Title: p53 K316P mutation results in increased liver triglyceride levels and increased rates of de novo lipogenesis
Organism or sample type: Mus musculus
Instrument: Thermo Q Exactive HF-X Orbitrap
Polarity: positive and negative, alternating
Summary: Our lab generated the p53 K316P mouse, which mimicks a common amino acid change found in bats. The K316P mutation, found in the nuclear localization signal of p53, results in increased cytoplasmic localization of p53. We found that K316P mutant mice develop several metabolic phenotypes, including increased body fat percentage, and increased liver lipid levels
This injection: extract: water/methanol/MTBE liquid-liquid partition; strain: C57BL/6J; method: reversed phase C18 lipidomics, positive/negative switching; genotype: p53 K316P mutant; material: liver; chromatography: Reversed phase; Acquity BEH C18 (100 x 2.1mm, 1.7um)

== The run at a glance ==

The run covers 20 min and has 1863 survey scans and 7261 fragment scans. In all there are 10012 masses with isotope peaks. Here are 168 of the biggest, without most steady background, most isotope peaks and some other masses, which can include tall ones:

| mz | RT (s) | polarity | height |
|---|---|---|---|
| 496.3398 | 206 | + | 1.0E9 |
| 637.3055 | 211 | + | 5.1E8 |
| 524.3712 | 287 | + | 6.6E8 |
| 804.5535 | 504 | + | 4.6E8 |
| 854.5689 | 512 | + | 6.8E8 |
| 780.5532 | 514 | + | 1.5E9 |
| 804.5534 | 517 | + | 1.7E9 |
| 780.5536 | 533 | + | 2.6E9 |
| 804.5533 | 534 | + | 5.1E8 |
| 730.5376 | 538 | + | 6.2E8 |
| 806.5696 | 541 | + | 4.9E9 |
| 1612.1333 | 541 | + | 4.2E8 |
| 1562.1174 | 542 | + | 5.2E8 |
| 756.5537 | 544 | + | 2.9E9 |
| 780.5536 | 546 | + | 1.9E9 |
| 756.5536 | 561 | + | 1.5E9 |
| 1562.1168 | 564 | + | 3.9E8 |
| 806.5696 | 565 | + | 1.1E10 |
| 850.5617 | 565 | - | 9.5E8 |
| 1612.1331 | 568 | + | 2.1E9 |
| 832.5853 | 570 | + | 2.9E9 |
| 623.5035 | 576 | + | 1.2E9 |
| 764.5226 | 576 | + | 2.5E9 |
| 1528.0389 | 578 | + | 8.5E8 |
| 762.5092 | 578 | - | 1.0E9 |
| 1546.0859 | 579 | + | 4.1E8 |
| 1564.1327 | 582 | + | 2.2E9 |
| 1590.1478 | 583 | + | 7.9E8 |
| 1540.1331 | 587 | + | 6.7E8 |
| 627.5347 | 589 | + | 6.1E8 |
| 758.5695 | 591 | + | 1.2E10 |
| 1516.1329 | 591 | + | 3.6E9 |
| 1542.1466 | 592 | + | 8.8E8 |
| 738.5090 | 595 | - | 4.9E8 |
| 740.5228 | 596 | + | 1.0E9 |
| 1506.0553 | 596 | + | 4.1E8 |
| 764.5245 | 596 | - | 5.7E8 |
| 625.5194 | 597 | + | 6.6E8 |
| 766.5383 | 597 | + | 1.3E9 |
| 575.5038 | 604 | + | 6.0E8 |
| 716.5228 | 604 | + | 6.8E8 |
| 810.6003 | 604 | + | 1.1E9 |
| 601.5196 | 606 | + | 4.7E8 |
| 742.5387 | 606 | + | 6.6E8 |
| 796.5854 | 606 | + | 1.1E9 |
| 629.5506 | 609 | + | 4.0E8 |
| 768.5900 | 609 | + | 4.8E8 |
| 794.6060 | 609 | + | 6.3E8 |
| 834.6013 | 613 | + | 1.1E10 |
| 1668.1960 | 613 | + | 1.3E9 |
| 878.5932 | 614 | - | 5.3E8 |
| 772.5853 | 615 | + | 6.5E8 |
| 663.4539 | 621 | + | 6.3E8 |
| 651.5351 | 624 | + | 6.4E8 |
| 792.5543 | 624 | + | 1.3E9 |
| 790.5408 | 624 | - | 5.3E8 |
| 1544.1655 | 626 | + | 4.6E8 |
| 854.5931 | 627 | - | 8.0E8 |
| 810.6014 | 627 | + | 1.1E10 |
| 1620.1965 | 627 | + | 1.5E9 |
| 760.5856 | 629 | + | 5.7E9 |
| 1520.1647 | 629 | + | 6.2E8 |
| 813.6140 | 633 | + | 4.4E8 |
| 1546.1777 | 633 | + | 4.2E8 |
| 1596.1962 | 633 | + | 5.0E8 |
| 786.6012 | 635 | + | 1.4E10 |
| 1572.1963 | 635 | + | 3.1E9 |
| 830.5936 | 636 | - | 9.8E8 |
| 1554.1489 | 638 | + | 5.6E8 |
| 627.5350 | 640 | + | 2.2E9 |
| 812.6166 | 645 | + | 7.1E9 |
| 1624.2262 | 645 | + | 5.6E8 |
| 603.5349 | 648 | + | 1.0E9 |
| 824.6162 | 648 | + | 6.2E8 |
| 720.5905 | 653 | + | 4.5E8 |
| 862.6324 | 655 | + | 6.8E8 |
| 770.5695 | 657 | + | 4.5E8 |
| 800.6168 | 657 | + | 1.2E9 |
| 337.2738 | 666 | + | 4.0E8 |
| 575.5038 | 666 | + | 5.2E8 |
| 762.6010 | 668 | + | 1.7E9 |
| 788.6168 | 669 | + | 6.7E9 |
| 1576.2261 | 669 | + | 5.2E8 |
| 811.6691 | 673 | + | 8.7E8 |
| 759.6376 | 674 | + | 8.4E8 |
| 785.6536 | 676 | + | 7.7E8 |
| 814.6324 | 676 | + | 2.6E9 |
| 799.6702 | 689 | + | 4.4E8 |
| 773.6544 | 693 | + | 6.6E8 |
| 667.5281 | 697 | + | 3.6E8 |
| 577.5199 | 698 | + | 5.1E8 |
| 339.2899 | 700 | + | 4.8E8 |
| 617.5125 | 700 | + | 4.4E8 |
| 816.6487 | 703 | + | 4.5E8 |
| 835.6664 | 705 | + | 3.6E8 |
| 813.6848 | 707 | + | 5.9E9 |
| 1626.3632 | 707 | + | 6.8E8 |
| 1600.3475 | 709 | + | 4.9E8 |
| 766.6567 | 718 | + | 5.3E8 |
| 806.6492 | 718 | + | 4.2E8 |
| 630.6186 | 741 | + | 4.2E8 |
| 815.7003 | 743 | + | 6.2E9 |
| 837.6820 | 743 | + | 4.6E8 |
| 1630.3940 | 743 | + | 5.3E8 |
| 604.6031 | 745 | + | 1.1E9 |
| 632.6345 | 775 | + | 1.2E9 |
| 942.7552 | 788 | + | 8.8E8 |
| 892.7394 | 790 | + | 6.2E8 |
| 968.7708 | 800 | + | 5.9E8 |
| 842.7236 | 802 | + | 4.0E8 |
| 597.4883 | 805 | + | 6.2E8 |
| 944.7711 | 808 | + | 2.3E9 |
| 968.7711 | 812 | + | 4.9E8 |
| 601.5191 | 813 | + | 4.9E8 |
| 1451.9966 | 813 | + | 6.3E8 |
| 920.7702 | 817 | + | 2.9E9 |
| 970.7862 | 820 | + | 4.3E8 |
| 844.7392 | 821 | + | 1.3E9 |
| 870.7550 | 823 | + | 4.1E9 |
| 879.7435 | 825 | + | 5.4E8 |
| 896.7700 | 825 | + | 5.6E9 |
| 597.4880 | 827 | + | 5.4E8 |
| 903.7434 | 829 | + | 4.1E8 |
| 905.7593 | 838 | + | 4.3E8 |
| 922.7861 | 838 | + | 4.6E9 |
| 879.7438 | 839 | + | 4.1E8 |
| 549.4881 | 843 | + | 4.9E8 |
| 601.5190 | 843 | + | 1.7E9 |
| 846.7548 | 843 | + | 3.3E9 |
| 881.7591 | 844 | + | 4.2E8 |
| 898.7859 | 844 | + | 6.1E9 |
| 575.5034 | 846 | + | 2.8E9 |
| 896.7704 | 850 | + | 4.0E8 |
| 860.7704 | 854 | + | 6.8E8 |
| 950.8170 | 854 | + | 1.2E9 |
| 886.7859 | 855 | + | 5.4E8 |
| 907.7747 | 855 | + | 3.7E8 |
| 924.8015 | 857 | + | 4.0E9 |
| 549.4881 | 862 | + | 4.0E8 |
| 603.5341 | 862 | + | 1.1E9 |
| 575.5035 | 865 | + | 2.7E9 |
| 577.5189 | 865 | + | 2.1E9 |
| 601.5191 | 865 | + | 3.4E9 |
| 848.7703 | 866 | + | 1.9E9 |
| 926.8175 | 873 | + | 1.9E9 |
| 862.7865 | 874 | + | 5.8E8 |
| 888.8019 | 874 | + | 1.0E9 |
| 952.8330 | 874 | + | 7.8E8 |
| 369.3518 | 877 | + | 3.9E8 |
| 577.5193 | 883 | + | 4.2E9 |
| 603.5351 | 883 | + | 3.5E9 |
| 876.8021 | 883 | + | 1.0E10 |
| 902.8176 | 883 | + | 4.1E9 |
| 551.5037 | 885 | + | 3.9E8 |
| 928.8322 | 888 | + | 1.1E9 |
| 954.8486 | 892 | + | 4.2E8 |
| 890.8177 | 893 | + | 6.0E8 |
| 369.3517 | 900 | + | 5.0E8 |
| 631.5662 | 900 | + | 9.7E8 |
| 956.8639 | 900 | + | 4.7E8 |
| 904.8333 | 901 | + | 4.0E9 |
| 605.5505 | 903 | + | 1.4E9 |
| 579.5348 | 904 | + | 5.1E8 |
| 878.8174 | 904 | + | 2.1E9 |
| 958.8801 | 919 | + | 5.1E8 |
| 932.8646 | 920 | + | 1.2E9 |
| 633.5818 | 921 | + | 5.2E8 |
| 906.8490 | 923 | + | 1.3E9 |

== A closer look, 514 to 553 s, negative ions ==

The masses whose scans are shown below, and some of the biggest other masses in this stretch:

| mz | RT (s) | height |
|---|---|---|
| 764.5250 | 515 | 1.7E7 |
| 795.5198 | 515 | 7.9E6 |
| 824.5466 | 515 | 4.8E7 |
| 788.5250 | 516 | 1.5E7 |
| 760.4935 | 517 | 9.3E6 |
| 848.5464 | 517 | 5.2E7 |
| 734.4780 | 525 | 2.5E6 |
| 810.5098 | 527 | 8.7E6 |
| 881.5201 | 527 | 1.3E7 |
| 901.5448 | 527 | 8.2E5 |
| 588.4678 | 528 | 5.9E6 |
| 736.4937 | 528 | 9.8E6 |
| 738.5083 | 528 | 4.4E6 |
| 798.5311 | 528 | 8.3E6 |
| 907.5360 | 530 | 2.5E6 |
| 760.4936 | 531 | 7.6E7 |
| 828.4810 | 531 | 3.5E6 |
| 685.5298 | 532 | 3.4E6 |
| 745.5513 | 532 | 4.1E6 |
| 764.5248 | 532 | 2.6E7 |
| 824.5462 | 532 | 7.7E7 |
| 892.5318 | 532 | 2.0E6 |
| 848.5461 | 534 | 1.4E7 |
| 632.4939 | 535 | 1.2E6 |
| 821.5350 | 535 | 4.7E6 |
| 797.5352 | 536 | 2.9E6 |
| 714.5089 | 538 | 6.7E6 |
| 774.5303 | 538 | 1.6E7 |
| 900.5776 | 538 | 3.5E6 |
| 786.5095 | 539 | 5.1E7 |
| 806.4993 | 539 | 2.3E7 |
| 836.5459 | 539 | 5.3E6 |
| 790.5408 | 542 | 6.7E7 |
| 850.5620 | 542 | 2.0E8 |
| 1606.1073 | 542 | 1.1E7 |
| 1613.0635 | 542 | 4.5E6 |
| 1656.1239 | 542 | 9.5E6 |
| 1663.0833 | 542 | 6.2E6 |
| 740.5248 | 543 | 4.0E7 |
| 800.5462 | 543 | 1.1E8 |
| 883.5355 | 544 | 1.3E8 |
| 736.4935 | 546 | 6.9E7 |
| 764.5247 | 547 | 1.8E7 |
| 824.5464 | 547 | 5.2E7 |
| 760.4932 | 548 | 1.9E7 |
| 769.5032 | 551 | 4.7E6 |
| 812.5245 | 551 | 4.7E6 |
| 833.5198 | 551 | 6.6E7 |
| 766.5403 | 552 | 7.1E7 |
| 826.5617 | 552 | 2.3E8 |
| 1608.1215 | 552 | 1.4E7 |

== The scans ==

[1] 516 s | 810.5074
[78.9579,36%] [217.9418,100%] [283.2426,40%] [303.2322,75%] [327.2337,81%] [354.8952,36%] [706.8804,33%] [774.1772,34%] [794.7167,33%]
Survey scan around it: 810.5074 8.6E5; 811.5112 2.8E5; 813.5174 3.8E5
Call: Tentative composition C47H73NO8P-. Much of the strong signal is not assigned to this ion.

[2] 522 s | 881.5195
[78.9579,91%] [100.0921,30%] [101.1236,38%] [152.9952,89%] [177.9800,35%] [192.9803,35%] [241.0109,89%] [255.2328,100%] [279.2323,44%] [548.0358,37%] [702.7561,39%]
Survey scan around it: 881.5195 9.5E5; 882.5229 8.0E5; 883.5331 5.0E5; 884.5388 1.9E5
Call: Tentative composition C47H78O13P-. This scan alone may not settle the call.

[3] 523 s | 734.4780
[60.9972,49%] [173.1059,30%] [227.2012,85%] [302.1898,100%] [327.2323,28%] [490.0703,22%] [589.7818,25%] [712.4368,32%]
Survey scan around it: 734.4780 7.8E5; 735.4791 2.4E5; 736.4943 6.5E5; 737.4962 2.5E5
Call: Likely the lipid PE 36:6 (C41H70NO8P, [M-H]-).

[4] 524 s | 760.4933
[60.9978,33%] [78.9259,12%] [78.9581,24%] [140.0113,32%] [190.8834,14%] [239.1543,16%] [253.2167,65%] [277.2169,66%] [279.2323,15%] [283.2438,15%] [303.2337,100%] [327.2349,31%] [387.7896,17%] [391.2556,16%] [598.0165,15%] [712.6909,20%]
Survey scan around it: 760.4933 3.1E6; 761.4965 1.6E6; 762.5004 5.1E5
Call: phosphatidylethanolamine; PE 38:7; C43H72NO8P; [M-H]-.
Peak formulas, by exact mass:
- 140.0113 C2H7NO4P-
- 239.1543 C13H21NO3-•
- 283.2438 C21H31-
- 303.2337 C20H31O2-
- 327.2349 C22H31O2-

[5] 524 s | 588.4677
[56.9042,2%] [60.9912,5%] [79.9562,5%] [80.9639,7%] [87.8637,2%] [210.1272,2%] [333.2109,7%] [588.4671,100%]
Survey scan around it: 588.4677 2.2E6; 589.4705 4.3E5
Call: C33H66NO5S-; most likely C33H67NO5S as [M-H]-. No structure assigned.

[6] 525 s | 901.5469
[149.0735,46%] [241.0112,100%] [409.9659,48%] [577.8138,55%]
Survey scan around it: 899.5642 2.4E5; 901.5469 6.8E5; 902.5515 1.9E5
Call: Tentative composition C47H82O14P-.

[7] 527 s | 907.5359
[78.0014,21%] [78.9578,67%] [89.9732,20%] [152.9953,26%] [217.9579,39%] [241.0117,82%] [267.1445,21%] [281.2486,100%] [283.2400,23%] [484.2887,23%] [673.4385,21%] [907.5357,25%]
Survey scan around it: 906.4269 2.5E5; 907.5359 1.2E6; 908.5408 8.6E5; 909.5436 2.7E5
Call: Tentative composition C49H80O13P-. This scan alone may not settle the call.

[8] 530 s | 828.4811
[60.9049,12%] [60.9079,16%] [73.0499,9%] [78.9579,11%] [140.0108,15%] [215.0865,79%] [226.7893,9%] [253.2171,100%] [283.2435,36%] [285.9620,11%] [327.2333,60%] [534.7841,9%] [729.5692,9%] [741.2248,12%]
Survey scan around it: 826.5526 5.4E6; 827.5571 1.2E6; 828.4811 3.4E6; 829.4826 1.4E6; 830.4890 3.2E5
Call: Elutes with scan 4, and together they fit one molecule, C43H72NO8P, as [M-H]- there and [M-H+HCOONa]- here. From this scan alone: Likely the lipid PS 38:6 (C44H74NO10P, [M+Na-2H]-). Another ion of the same compound would help confirm this. Confidence 0.89.
Peak formulas, by exact mass:
- 215.0865 C17H11-
- 253.2171 C16H29O2-
- 283.2435 C21H31-
- 327.2333 C22H31O2-

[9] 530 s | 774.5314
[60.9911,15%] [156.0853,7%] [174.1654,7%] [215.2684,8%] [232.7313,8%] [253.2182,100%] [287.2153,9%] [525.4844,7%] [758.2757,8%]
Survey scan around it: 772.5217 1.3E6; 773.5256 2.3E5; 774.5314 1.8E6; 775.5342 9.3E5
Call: Likely the lipid PC 32:2 (C40H76NO8P, [M+HCOO]-). Confidence 0.81.
Peak formulas, by exact mass:
- 253.2182 C16H29O2-

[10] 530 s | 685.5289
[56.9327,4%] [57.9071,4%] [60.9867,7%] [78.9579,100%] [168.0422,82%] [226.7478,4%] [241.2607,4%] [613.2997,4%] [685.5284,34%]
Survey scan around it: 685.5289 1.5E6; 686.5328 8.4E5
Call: Tentative composition C38H74N2O6P-.

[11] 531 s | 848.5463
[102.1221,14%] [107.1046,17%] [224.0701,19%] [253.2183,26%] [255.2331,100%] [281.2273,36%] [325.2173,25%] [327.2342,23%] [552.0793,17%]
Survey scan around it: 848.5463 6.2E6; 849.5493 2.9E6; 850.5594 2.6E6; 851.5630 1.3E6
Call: Likely the lipid PC 38:7 (C46H78NO8P, [M+HCOO]-). This scan alone may not settle the call. Confidence 0.71.
Peak formulas, by exact mass:
- 224.0701 C7H15NO5P-
- 253.2183 C16H29O2-
- 255.2331 C16H31O2-
- 327.2342 C22H31O2-

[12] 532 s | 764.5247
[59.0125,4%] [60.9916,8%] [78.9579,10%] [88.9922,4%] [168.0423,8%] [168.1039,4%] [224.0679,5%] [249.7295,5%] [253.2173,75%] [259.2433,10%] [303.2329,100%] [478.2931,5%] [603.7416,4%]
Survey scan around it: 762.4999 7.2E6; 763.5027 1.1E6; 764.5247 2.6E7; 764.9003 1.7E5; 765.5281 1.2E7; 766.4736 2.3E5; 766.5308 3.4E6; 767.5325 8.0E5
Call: C43H75NO8P-; most likely C43H76NO8P as [M-H]-. No structure assigned. Confidence 0.95. Likely class: Glycerophospholipids.
Peak formulas, by exact mass:
- 253.2173 C16H29O2-
- 259.2433 C19H31-
- 303.2329 C20H31O2-
Ranked candidates for C43H76NO8P [M-H]-:
- CCCCCC=CCC=CCC=CCC=CCCCC(=O)OC(COC(=O)CCCCCCCC=CCCCCCC)COP(=O)(O)OCCN(C)C 29%
- CCCCCC=CCC=CCC=CCC=CCCCC(=O)OCC(COP(=O)(O)OCCN(C)C)OC(=O)CCCCCCCC=CCCCCCC 17%
- something else 54%

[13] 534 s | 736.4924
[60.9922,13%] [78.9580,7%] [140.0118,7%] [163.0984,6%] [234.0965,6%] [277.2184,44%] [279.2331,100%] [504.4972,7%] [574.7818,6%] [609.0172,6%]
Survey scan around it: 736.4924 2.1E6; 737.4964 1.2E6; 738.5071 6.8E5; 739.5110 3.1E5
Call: Fragments are those of a phosphatidylethanolamine. Mass fits PE 18:2_18:3, C41H72NO8P, as [M-H]-.
Peak formulas, by exact mass:
- 140.0118 C2H7NO4P-
- 163.0984 C7H15O4-
- 277.2184 C18H29O2-
- 279.2331 C18H31O2-

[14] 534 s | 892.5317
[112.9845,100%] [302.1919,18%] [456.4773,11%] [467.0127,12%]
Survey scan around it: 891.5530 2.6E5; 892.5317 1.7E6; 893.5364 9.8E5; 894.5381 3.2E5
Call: The ion is C46H80NNaO12P-. Another ion of the same compound would help confirm this.

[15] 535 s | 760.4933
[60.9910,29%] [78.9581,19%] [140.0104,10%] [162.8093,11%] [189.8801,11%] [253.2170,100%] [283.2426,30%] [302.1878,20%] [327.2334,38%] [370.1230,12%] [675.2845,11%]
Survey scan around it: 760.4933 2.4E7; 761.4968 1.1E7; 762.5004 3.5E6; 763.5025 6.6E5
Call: The ion is C43H71NO8P-. This scan alone may not settle the call.

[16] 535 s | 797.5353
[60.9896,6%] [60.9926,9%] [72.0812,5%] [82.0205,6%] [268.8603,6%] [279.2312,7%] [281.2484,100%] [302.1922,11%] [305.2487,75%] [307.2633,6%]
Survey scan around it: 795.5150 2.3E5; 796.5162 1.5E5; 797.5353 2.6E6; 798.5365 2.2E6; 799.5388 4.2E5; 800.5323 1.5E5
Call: C44H78O10P-; most likely C44H79O10P as [M-H]-. No structure assigned. Confidence 0.84.
Peak formulas, by exact mass:
- 60.9926 CHO3-
- 281.2484 C18H33O2-
- 305.2487 C20H33O2-

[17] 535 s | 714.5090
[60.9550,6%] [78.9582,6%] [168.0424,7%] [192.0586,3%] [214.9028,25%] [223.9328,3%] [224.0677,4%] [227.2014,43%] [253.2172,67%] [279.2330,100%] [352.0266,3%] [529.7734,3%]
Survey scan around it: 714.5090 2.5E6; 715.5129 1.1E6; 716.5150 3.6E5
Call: C39H73NO8P-; most likely C39H74NO8P as [M-H]-. No structure assigned. Confidence 0.92.
Peak formulas, by exact mass:
- 253.2172 C16H29O2-
- 279.2330 C18H31O2-
Ranked candidates for C39H74NO8P [M-H]-:
- CCCCCCC=CCCCCCCCC(=O)OCC(COP(=O)(O)OCCN(C)C)OC(=O)CCCCCCCC=CCCCCCC 22%
- something else 78%

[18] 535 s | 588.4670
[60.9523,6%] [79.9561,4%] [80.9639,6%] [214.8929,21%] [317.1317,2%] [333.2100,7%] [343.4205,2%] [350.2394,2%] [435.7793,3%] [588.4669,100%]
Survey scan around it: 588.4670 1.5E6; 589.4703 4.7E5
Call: The ion is C33H66NO5S-. This scan alone may not settle the call.

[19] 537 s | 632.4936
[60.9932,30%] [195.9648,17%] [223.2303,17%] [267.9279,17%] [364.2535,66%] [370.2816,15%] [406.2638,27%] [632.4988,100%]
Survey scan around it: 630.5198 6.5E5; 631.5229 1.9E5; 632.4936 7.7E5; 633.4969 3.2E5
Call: Candidate ion formulas, none certain: C35H70NO6S- 0.10. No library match.

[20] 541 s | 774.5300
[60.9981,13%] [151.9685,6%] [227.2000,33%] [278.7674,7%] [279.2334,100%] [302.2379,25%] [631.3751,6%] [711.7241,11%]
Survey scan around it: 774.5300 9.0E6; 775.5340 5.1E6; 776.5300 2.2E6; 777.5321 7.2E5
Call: Tentatively the lipid PE 34:2 (C39H74NO8P, [M+CH3COO]-). Another ion of the same compound would help confirm this. Confidence 0.59.
Peak formulas, by exact mass:
- 279.2334 C18H31O2-

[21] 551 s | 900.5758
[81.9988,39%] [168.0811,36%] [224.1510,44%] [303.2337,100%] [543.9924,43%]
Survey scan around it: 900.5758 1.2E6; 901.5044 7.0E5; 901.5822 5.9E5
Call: Likely the lipid PC 42:9 (C50H82NO8P, [M+HCOO]-). Confidence 0.82.
Peak formulas, by exact mass:
- 168.0811 C5H15NO3P-
- 224.1510 C9H22NO5-
- 303.2337 C20H31O2-

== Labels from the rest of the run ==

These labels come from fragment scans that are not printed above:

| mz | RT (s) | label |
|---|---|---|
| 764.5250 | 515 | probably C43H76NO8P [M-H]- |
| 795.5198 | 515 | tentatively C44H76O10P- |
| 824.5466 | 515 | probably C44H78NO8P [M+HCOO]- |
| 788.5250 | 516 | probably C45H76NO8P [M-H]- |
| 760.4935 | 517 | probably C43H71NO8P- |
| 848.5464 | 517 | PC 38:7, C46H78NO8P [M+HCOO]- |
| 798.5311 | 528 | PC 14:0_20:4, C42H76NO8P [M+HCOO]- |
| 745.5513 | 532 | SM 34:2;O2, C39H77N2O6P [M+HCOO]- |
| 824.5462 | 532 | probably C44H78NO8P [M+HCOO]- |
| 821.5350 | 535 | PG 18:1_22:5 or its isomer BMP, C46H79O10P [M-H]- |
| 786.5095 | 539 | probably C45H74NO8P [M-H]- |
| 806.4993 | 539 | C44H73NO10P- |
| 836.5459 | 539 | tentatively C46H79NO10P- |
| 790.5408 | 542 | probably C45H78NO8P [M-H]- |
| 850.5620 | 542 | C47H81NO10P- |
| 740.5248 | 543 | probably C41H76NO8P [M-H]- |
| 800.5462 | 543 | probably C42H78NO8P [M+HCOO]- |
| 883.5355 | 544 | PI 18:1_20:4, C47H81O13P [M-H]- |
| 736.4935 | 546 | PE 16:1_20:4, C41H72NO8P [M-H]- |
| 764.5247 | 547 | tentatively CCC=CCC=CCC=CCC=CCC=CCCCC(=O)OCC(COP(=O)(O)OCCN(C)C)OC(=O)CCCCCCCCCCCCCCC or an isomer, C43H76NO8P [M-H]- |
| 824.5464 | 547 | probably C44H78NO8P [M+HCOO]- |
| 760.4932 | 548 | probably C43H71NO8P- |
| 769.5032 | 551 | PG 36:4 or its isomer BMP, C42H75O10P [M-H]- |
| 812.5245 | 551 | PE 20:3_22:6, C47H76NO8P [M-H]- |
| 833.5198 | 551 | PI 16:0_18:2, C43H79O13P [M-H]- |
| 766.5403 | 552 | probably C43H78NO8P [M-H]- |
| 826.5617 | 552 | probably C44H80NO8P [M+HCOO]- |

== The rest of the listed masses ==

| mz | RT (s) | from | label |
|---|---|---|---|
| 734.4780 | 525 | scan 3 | likely PE 36:6, C41H70NO8P [M-H]- |
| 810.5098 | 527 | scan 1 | tentatively C47H73NO8P- (the spectrum may be mixed) |
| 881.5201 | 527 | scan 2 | tentatively C47H78O13P- |
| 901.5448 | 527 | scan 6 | tentatively C47H82O14P- |
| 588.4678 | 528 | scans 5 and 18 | probably C33H67NO5S [M-H]- |
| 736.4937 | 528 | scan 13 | PE 18:2_18:3, C41H72NO8P [M-H]- |
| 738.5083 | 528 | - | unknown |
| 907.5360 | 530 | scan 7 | tentatively C49H80O13P- |
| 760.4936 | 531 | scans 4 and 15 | PE 38:7, C43H72NO8P [M-H]- |
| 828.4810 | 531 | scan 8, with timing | likely PS 38:6, C44H74NO10P [M+Na-2H]-, though it may just be [M-H+HCOONa]- of the molecule that gives 760.4936 (PE 38:7) |
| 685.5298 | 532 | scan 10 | tentatively C38H74N2O6P- |
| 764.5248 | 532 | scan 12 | probably C43H76NO8P [M-H]- |
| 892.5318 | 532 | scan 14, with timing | probably [M+HCOO+HCOONa]- of the molecule that gives 824.5462 (C44H78NO8P) |
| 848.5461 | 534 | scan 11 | likely PC 38:7, C46H78NO8P [M+HCOO]- |
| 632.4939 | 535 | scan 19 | unknown |
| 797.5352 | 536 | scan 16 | probably C44H79O10P [M-H]- |
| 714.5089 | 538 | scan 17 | probably C39H74NO8P [M-H]- |
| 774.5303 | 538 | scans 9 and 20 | likely PC 32:2, C40H76NO8P [M+HCOO]- |
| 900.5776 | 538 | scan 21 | likely PC 42:9, C50H82NO8P [M+HCOO]- |
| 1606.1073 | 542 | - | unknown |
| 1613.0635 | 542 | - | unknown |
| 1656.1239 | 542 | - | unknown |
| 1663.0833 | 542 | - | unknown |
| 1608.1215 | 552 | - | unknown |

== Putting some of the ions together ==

- At 532 s, 2 masses probably come from one molecule, C44H78NO8P: 824.5462 [M+HCOO]- and 892.5318 [M+HCOO+HCOONa]-.